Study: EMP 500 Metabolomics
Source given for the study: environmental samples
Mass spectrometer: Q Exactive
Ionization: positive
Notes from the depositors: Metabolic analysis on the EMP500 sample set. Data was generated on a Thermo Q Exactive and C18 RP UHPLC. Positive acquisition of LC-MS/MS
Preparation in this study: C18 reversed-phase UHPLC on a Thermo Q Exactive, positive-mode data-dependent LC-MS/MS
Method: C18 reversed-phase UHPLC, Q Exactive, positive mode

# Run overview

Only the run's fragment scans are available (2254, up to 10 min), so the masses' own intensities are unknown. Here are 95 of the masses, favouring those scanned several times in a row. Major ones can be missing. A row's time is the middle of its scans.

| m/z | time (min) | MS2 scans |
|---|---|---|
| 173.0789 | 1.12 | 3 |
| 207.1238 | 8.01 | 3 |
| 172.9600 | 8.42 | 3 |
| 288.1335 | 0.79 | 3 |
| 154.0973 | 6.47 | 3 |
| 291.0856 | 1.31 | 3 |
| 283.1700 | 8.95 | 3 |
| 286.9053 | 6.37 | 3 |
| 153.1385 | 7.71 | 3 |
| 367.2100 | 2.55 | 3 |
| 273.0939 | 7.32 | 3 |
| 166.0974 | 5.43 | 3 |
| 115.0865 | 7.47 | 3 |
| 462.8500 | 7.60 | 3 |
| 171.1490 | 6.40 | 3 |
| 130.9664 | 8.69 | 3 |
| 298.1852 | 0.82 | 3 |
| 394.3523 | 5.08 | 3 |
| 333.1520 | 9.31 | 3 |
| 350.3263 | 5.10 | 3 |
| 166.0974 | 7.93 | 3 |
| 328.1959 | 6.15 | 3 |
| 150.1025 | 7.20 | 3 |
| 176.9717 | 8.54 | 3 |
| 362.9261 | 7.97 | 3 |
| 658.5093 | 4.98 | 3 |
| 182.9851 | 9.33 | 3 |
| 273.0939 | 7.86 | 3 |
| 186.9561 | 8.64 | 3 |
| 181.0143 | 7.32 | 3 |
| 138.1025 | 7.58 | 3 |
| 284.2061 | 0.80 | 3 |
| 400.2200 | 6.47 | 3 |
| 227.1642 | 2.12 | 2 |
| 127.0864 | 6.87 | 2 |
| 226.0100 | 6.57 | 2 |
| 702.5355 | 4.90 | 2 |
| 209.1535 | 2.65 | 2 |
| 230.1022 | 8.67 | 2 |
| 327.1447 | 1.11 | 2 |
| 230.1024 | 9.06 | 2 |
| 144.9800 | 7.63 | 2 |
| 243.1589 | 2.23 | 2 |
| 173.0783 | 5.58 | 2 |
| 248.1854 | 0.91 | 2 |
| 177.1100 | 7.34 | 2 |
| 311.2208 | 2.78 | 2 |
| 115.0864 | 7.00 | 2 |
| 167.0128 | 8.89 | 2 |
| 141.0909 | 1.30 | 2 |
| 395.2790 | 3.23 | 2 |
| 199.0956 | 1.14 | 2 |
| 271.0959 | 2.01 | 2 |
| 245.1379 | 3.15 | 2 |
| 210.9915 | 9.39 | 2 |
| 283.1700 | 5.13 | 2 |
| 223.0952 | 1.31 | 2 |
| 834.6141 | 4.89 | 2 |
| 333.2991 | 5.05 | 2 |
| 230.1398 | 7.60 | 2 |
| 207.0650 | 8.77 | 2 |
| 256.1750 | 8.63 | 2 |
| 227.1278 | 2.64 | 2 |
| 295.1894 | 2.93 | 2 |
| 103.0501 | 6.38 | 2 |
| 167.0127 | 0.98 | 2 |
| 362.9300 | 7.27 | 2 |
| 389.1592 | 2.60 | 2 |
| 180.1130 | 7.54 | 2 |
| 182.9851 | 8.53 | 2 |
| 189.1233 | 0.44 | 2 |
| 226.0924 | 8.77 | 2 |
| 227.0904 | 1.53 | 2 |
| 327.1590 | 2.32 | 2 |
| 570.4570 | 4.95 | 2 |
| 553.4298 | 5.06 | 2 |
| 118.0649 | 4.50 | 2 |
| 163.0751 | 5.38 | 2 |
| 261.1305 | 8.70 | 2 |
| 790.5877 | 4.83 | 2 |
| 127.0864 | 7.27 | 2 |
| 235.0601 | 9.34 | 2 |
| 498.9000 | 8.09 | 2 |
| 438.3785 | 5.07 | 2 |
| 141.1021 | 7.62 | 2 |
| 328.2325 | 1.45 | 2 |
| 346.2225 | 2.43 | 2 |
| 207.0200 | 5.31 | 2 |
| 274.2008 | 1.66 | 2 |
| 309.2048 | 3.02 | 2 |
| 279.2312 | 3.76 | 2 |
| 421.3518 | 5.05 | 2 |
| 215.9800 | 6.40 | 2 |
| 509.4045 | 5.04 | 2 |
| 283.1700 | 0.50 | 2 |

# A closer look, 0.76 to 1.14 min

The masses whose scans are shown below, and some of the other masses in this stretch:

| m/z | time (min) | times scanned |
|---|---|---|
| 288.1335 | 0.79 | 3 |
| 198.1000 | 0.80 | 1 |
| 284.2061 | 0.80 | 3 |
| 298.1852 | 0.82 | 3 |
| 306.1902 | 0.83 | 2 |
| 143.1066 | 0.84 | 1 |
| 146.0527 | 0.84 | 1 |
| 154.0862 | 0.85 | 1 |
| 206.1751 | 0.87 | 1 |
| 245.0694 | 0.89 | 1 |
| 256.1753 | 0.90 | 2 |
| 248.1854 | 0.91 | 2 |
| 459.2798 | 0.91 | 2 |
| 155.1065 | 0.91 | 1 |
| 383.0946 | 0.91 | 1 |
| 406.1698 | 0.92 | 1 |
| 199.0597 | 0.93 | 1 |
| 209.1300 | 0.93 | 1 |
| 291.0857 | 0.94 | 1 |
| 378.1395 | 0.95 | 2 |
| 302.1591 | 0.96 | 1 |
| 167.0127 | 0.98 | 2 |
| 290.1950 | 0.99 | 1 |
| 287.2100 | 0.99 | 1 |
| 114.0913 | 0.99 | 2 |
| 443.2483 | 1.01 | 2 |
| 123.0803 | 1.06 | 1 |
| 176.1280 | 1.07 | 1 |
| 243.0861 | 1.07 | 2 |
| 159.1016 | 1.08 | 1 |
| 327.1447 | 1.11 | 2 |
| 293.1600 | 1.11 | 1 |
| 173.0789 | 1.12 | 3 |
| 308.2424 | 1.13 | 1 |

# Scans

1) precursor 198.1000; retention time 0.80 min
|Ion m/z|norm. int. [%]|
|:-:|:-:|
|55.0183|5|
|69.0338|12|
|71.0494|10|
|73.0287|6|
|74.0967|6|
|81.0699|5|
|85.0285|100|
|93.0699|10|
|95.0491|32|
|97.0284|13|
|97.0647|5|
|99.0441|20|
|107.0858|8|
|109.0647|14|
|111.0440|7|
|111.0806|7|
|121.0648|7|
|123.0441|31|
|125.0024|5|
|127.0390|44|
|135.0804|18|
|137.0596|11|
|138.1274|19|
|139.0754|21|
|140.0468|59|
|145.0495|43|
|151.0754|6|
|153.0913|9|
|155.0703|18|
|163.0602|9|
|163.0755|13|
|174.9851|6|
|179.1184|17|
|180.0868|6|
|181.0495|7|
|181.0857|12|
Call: Low-mass fragments fit 155.0703 C8H11O3+, 135.0804 C9H11O+, 127.0390 C6H7O3+, 123.0441 C7H7O2+, 121.0648 C8H9O+, 107.0858 C8H11+, 93.0699 C7H9+, 74.0967 C4H12N+. No formula scored well. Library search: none.

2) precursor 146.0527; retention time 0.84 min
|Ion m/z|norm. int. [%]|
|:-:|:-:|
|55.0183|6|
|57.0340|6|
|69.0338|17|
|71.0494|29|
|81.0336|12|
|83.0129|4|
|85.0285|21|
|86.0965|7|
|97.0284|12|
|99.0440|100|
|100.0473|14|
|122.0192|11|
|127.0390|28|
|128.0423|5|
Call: Ion formula C6H9O4+; adduct and structure open. What was isolated is the M+1 isotope of that ion.

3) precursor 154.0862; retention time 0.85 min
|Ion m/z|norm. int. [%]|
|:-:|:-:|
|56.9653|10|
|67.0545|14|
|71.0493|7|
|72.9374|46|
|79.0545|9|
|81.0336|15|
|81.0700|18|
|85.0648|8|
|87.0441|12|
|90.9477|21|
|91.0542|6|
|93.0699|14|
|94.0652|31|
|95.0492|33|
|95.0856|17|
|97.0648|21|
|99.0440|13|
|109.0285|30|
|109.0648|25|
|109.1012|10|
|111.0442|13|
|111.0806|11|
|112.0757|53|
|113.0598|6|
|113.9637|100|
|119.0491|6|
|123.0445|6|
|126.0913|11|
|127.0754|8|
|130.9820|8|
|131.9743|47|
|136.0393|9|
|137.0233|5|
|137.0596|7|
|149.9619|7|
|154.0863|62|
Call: Tentative composition C8H12NO2+.
Peak assignments:
- 154.0863: C8H12NO2+ precursor
- 137.0596: C8H9O2+ loss of NH3
- 127.0754: C7H11O2+ loss of HCN
- 126.0913: C7H12NO+ loss of CO
- 123.0445: C7H7O2+ loss of CH5N
- 119.0491: C8H7O+ loss of H2O + NH3
- 113.0598: C6H9O2+ loss of C2H3N
- 112.0757: C6H10NO+ loss of C2H2O
- 111.0806: C7H11O+ loss of HNCO
- 111.0442: C6H7O2+ loss of C2H5N
- 109.0648: C7H9O+ loss of CH3NO
- 109.0285: C6H5O2+ loss of C2H7N
- 99.0440: C5H7O2+ loss of C3H5N
- 97.0648: C6H9O+ loss of C2H3NO
- 95.0856: C7H11+ loss of CHNO2
- 95.0492: C6H7O+ loss of C2H5NO
- 94.0652: C6H8N+ loss of C2H4O2
- 93.0699: C7H9+ loss of CH3NO2
- 91.0542: C7H7+ loss of CH5NO2
- 87.0441: C4H7O2+ loss of C4H5N
- 85.0648: C5H9O+ loss of C3H3NO
- 81.0700: C6H9+ loss of C2H3NO2
- 81.0336: C5H5O+ loss of C3H7NO
- 79.0545: C6H7+ loss of C2H5NO2
- 71.0493: C4H7O+ loss of C4H5NO
- 67.0545: C5H7+ loss of C3H5NO2

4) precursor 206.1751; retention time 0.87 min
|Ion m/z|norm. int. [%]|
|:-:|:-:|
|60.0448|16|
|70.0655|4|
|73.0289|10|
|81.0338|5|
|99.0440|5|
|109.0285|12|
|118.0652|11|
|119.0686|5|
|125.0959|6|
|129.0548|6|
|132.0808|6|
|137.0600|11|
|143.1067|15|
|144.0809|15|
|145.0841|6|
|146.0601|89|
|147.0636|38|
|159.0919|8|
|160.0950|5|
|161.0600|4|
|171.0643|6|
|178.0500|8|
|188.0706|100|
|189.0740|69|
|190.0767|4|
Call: Tentative composition C10H24NO3+. This scan alone may not settle the call. Much of the strong signal is not assigned to this ion.

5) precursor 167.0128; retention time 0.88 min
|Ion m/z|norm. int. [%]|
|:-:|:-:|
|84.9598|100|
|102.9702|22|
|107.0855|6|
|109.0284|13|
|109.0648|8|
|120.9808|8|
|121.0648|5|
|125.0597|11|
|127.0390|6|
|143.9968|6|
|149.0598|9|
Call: Likely calcium adduct ion: CaC5H7N2O2+.

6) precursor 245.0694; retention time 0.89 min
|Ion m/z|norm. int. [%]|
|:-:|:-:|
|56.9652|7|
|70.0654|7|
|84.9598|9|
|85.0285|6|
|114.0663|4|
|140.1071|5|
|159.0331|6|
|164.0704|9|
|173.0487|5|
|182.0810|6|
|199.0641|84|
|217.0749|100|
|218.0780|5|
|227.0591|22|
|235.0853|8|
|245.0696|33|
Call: Reads as metal adduct ion.

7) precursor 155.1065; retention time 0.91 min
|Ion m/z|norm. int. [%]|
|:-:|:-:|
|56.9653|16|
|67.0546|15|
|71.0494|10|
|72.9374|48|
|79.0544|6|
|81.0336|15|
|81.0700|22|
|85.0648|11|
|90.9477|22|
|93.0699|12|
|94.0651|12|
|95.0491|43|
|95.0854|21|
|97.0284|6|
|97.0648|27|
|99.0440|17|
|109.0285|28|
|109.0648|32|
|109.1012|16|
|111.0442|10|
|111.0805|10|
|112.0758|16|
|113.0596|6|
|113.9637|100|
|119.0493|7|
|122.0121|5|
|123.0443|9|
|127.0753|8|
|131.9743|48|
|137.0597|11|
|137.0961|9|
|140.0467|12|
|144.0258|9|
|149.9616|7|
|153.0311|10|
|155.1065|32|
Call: Likely formula C9H14O2 ([M+H]+, ion C9H15O2+).

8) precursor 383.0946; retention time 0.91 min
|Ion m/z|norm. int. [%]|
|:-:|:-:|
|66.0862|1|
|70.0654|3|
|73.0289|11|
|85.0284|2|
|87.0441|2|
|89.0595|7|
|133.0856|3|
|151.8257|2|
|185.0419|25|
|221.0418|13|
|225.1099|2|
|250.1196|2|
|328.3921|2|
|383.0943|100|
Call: Precursor loses C6H10O5 to 221.0418. Low-mass fragments fit 89.0595 C4H9O2+, 87.0441 C4H7O2+, 85.0284 C4H5O2+, 73.0289 C3H5O2+, 70.0654 C4H8N+. Possible markers: 89.0595 (polyethylene glycol unit). No formula scored well. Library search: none.

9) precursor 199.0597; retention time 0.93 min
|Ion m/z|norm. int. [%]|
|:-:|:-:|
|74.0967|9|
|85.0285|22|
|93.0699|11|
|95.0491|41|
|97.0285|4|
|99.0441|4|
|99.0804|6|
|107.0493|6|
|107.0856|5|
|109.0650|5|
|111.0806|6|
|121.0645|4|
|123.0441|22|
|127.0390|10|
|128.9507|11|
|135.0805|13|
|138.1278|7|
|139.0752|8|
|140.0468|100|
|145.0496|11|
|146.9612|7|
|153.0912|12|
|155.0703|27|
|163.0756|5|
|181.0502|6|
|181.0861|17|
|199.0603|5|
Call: Likely formula C9H10O5 ([M+H]+, ion C9H11O5+). Class: Benzene and substituted derivatives. This scan alone may not settle the call.
Possible structures for C9H10O5 [M+H]+ (probability):
- Syringic acid, COc1cc(C(=O)O)cc(OC)c1O: 0.30
- 3-Hydroxy-4,5-dimethoxybenzoic acid, COc1cc(C(=O)O)cc(O)c1OC: 0.14
- other: 0.56
Peak assignments:
- 199.0603: C9H11O5+ precursor
- 181.0502: C9H9O4+ loss of H2O
- 155.0703: C8H11O3+ loss of CO2
- 145.0496: C6H9O4+ loss of C3H2O
- 140.0468: C7H8O3+•
- 127.0390: C6H7O3+ loss of C3H4O2
- 123.0441: C7H7O2+ loss of C2H4O3
- 121.0645: C8H9O+ loss of CH2O4
- 111.0806: C7H11O+ loss of C2O4
- 109.0650: C7H9O+ loss of C2H2O4
- 107.0493: C7H7O+ loss of C2H4O4
- 99.0804: C6H11O+ loss of C3O4
- 99.0441: C5H7O2+ loss of C4H4O3
- 97.0285: C5H5O2+ loss of C4H6O3
- 95.0491: C6H7O+ loss of C3H4O4
- 93.0699: C7H9+ loss of C2H2O5
- 85.0285: C4H5O2+ loss of C5H6O3

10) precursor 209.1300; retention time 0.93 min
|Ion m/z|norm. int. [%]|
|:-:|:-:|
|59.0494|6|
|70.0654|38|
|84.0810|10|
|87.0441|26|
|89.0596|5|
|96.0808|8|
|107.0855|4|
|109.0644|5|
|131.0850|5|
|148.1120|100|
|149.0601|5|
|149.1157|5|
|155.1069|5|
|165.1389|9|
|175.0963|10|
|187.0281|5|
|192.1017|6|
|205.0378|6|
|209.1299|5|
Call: Low-mass fragments fit 165.1389 C10H17N2+, 155.1069 C9H15O2+, 148.1120 C10H14N+, 96.0808 C6H10N+, 87.0441 C4H7O2+, 84.0810 C5H10N+, 70.0654 C4H8N+, 59.0494 C3H7O+. Possible markers: 70.0654 (proline immonium). No formula scored well. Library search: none.

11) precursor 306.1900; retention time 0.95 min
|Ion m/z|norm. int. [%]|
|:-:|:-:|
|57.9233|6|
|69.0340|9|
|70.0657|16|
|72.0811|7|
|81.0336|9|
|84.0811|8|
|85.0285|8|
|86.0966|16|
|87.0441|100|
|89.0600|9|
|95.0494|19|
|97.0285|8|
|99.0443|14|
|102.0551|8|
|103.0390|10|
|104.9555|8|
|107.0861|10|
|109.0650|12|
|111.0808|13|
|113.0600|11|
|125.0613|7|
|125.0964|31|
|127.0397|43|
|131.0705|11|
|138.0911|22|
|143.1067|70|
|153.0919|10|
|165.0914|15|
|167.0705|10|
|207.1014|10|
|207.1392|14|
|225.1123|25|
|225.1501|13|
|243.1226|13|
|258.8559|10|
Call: Tentative composition C14H28NO6+.
Peak assignments:
- 243.1226: C12H19O5+
- 225.1123: C12H17O4+
- 207.1014: C12H15O3+
- 167.0705: C9H11O3+
- 165.0914: C10H13O2+
- 153.0919: C9H13O2+
- 143.1067: C8H15O2+ loss of C6H13NO4
- 131.0705: C6H11O3+ loss of C8H17NO3
- 127.0397: C6H7O3+
- 125.0964: C8H13O+ loss of C6H15NO5
- 113.0600: C6H9O2+ loss of C8H19NO4
- 111.0808: C7H11O+ loss of C7H17NO5
- 109.0650: C7H9O+
- 107.0861: C8H11+
- 103.0390: C4H7O3+
- 99.0443: C5H7O2+
- 97.0285: C5H5O2+
- 95.0494: C6H7O+
- 89.0600: C4H9O2+
- 87.0441: C4H7O2+
- 85.0285: C4H5O2+
- 81.0336: C5H5O+
- 69.0340: C4H5O+

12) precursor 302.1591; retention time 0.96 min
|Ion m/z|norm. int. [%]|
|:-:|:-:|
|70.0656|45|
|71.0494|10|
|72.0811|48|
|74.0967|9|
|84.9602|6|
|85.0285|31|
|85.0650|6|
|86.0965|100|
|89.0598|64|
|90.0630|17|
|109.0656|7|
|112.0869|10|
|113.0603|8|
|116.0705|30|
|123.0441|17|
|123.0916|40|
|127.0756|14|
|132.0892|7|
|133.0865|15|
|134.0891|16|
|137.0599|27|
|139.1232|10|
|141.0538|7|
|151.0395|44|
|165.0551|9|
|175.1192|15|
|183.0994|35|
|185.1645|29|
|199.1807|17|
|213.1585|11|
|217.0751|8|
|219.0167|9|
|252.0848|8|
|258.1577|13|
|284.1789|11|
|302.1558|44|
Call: Tentative composition C14H24NO6+. This scan alone may not settle the call.
Peak assignments:
- 165.0551: C9H9O3+
- 151.0395: C8H7O3+
- 141.0538: C7H9O3+ loss of C7H15NO3
- 137.0599: C8H9O2+ loss of C6H15NO4
- 133.0865: C6H13O3+ loss of C8H11NO3
- 127.0756: C7H11O2+ loss of C7H13NO4
- 123.0441: C7H7O2+ loss of C7H17NO4
- 116.0705: C5H10NO2+ loss of C9H14O4
- 113.0603: C6H9O2+ loss of C8H15NO4
- 109.0656: C7H9O+ loss of C7H15NO5
- 89.0598: C4H9O2+
- 86.0965: C5H12N+
- 85.0650: C5H9O+
- 85.0285: C4H5O2+
- 74.0967: C4H12N+
- 72.0811: C4H10N+
- 71.0494: C4H7O+
- 70.0656: C4H8N+

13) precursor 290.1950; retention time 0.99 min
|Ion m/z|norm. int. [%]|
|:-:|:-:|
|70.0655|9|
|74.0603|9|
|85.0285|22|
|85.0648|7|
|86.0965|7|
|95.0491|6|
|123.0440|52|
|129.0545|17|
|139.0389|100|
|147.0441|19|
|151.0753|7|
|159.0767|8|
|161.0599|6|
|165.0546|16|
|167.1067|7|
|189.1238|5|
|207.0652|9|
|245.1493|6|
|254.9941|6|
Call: Low-mass fragments fit 129.0545 C6H9O3+, 86.0965 C5H12N+, 85.0648 C5H9O+, 85.0285 C4H5O2+, 74.0603 C3H8NO+, 70.0655 C4H8N+. No formula scored well. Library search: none.

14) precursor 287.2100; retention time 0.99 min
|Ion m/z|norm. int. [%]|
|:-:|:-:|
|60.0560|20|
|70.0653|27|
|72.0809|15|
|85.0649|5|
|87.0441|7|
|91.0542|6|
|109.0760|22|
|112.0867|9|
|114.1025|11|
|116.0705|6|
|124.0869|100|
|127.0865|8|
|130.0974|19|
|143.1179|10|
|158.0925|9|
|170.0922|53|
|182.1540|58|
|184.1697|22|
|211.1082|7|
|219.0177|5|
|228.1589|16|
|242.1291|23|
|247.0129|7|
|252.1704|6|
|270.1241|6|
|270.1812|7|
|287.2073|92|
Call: Low-mass fragments fit 143.1179 C7H15N2O+, 127.0865 C6H11N2O+, 109.0760 C6H9N2+, 91.0542 C7H7+, 87.0441 C4H7O2+, 72.0809 C4H10N+, 70.0653 C4H8N+. Possible markers: 70.0653 (proline immonium). No formula scored well. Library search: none.

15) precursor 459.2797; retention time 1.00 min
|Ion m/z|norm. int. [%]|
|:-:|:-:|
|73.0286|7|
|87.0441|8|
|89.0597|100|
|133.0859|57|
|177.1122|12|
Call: Tentatively decaethylene glycol, OCCOCCOCCOCCOCCOCCOCCOCCOCCOCCO (C20H42O11, [M+H]+). Class: Organooxygen compounds.
Possible structures for C20H42O11 [M+H]+ (probability):
- decaethylene glycol, OCCOCCOCCOCCOCCOCCOCCOCCOCCOCCO: 0.67
- other: 0.33
Peak assignments:
- 177.1122: C8H17O4+
- 133.0859: C6H13O3+
- 89.0597: C4H9O2+
- 87.0441: C4H7O2+
- 73.0286: C3H5O2+

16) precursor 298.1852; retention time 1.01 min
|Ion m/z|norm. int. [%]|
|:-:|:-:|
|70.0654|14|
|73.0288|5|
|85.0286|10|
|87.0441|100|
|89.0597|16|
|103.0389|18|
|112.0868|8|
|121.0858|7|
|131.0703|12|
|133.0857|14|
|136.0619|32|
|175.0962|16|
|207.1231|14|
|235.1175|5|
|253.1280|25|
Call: Likely formula C12H24O7 ([M+NH4]+, ion C12H28NO7+).
Possible structures for C12H24O7 [M+NH4]+ (probability):
- O=CCOCCOCCOCCOCCOCCO: 0.07
- 1,4,7,10,13,16-hexaoxacyclooctadecan-2-ol, OC1COCCOCCOCCOCCOCCO1: 0.05
- other: 0.88
Peak assignments:
- 253.1280: C10H21O7+ loss of C2H7N
- 235.1175: C10H19O6+
- 207.1231: C9H19O5+ loss of C3H9NO2
- 133.0857: C6H13O3+ loss of C6H15NO4
- 131.0703: C6H11O3+
- 121.0858: C5H13O3+ loss of C7H15NO4
- 103.0389: C4H7O3+
- 89.0597: C4H9O2+
- 87.0441: C4H7O2+
- 85.0286: C4H5O2+
- 73.0288: C3H5O2+

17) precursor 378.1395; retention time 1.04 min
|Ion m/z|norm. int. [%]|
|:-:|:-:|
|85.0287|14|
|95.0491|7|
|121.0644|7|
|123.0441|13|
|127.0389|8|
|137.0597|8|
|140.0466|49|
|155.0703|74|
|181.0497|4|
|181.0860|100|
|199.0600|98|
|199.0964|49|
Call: [M+NH4]+ of C15H20O10: Glucosyringic acid, COc1cc(C(=O)O)cc(OC)c1OC1OC(CO)C(O)C(O)C1O, or an isomer much like it. Class: Tannins.
Possible structures for C15H20O10 [M+NH4]+ (probability):
- Glucosyringic acid, COc1cc(C(=O)O)cc(OC)c1OC1OC(CO)C(O)C(O)C1O: 0.35
- Benzoic acid + 1O, 2MeO, O-Hex, COc1cc(C(=O)OC2OC(CO)C(O)C(O)C2O)cc(OC)c1O: 0.18
- other: 0.47
Peak assignments:
- 199.0964: C10H15O4+ loss of C5H9NO6
- 199.0600: C9H11O5+ loss of C6H13NO5
- 181.0860: C10H13O3+ loss of C5H11NO7
- 181.0497: C9H9O4+ loss of C6H15NO6
- 155.0703: C8H11O3+
- 140.0466: C7H8O3+•
- 137.0597: C8H9O2+
- 127.0389: C6H7O3+
- 123.0441: C7H7O2+
- 121.0644: C8H9O+
- 95.0491: C6H7O+
- 85.0287: C4H5O2+

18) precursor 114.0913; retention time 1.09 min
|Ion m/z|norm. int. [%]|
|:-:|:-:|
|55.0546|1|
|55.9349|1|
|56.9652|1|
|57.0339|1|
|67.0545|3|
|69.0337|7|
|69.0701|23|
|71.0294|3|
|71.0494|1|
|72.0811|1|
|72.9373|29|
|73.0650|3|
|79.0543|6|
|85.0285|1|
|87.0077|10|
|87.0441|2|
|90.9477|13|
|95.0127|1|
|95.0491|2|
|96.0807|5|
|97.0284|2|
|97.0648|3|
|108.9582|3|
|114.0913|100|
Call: Ion formula C6H12NO+; adduct and structure open.

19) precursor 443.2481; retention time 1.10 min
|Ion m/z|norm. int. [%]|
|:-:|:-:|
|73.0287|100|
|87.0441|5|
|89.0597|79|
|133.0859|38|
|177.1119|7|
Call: Likely formula C19H38O11 ([M+H]+, ion C19H39O11+).
Possible structures for C19H38O11 [M+H]+ (probability):
- O=COCCOCCOCCOCCOCCOCCOCCOCCOCCO (in silico): 0.17
- O=C(O)CCOCCOCCOCCOCCOCCOCCOCCOCCO: 0.05
- other: 0.78
Peak assignments:
- 177.1119: C8H17O4+
- 133.0859: C6H13O3+
- 89.0597: C4H9O2+
- 87.0441: C4H7O2+
- 73.0287: C3H5O2+

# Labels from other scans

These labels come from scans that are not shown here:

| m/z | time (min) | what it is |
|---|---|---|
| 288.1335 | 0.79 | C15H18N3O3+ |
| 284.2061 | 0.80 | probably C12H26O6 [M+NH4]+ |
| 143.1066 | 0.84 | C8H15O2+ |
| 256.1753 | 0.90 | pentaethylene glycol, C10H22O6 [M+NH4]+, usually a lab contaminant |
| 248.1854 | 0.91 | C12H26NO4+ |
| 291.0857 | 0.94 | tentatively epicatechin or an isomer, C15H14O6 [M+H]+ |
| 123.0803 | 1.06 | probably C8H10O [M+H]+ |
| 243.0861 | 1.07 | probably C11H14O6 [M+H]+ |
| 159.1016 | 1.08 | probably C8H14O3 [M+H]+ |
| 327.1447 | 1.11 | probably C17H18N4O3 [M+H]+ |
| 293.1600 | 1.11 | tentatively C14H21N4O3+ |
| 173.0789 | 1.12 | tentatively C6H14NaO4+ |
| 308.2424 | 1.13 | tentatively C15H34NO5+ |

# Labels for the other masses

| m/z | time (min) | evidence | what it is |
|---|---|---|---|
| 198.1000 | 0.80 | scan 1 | not assigned |
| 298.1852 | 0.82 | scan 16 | probably C12H24O7 [M+NH4]+ |
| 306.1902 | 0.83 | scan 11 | tentatively C14H28NO6+ |
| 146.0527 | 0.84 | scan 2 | perhaps an isotope peak of C6H9O4+ |
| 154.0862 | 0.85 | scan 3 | tentatively C8H12NO2+ |
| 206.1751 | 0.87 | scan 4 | tentatively C10H24NO3+ (the spectrum may be mixed) |
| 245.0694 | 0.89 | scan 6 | probably a metal adduct ion |
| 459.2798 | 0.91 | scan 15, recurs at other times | tentatively decaethylene glycol, C20H42O11 [M+H]+, usually a lab contaminant (perhaps background, or a peak's tail) |
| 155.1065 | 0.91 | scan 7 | probably C9H14O2 [M+H]+ |
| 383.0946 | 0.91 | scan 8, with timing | probably [M+Na]+ of the molecule that gives 378.1395 (Glucosyringic acid or an isomer) |
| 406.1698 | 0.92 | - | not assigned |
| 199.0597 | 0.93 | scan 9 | probably C9H10O5 [M+H]+ |
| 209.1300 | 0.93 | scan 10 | not assigned |
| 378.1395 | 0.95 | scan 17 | Glucosyringic acid or an isomer, C15H20O10 [M+NH4]+ |
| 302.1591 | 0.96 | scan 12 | tentatively C14H24NO6+ |
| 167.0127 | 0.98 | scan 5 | probably a calcium adduct ion |
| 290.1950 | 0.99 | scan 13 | not assigned |
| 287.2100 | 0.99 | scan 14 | not assigned |
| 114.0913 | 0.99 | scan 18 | probably C6H12NO+ |
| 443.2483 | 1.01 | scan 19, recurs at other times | probably C19H38O11 [M+H]+ (perhaps background, or a peak's tail) |
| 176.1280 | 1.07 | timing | probably [M+NH4]+ of the molecule that gives 159.1016 (C8H14O3) |

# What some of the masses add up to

- At 0.95 min, 2 masses probably come from one molecule, Glucosyringic acid or an isomer (C15H20O10): 378.1395 [M+NH4]+ and 383.0946 [M+Na]+.
- At 1.08 min, 2 masses probably come from one molecule, C8H14O3: 159.1016 [M+H]+ and 176.1280 [M+NH4]+.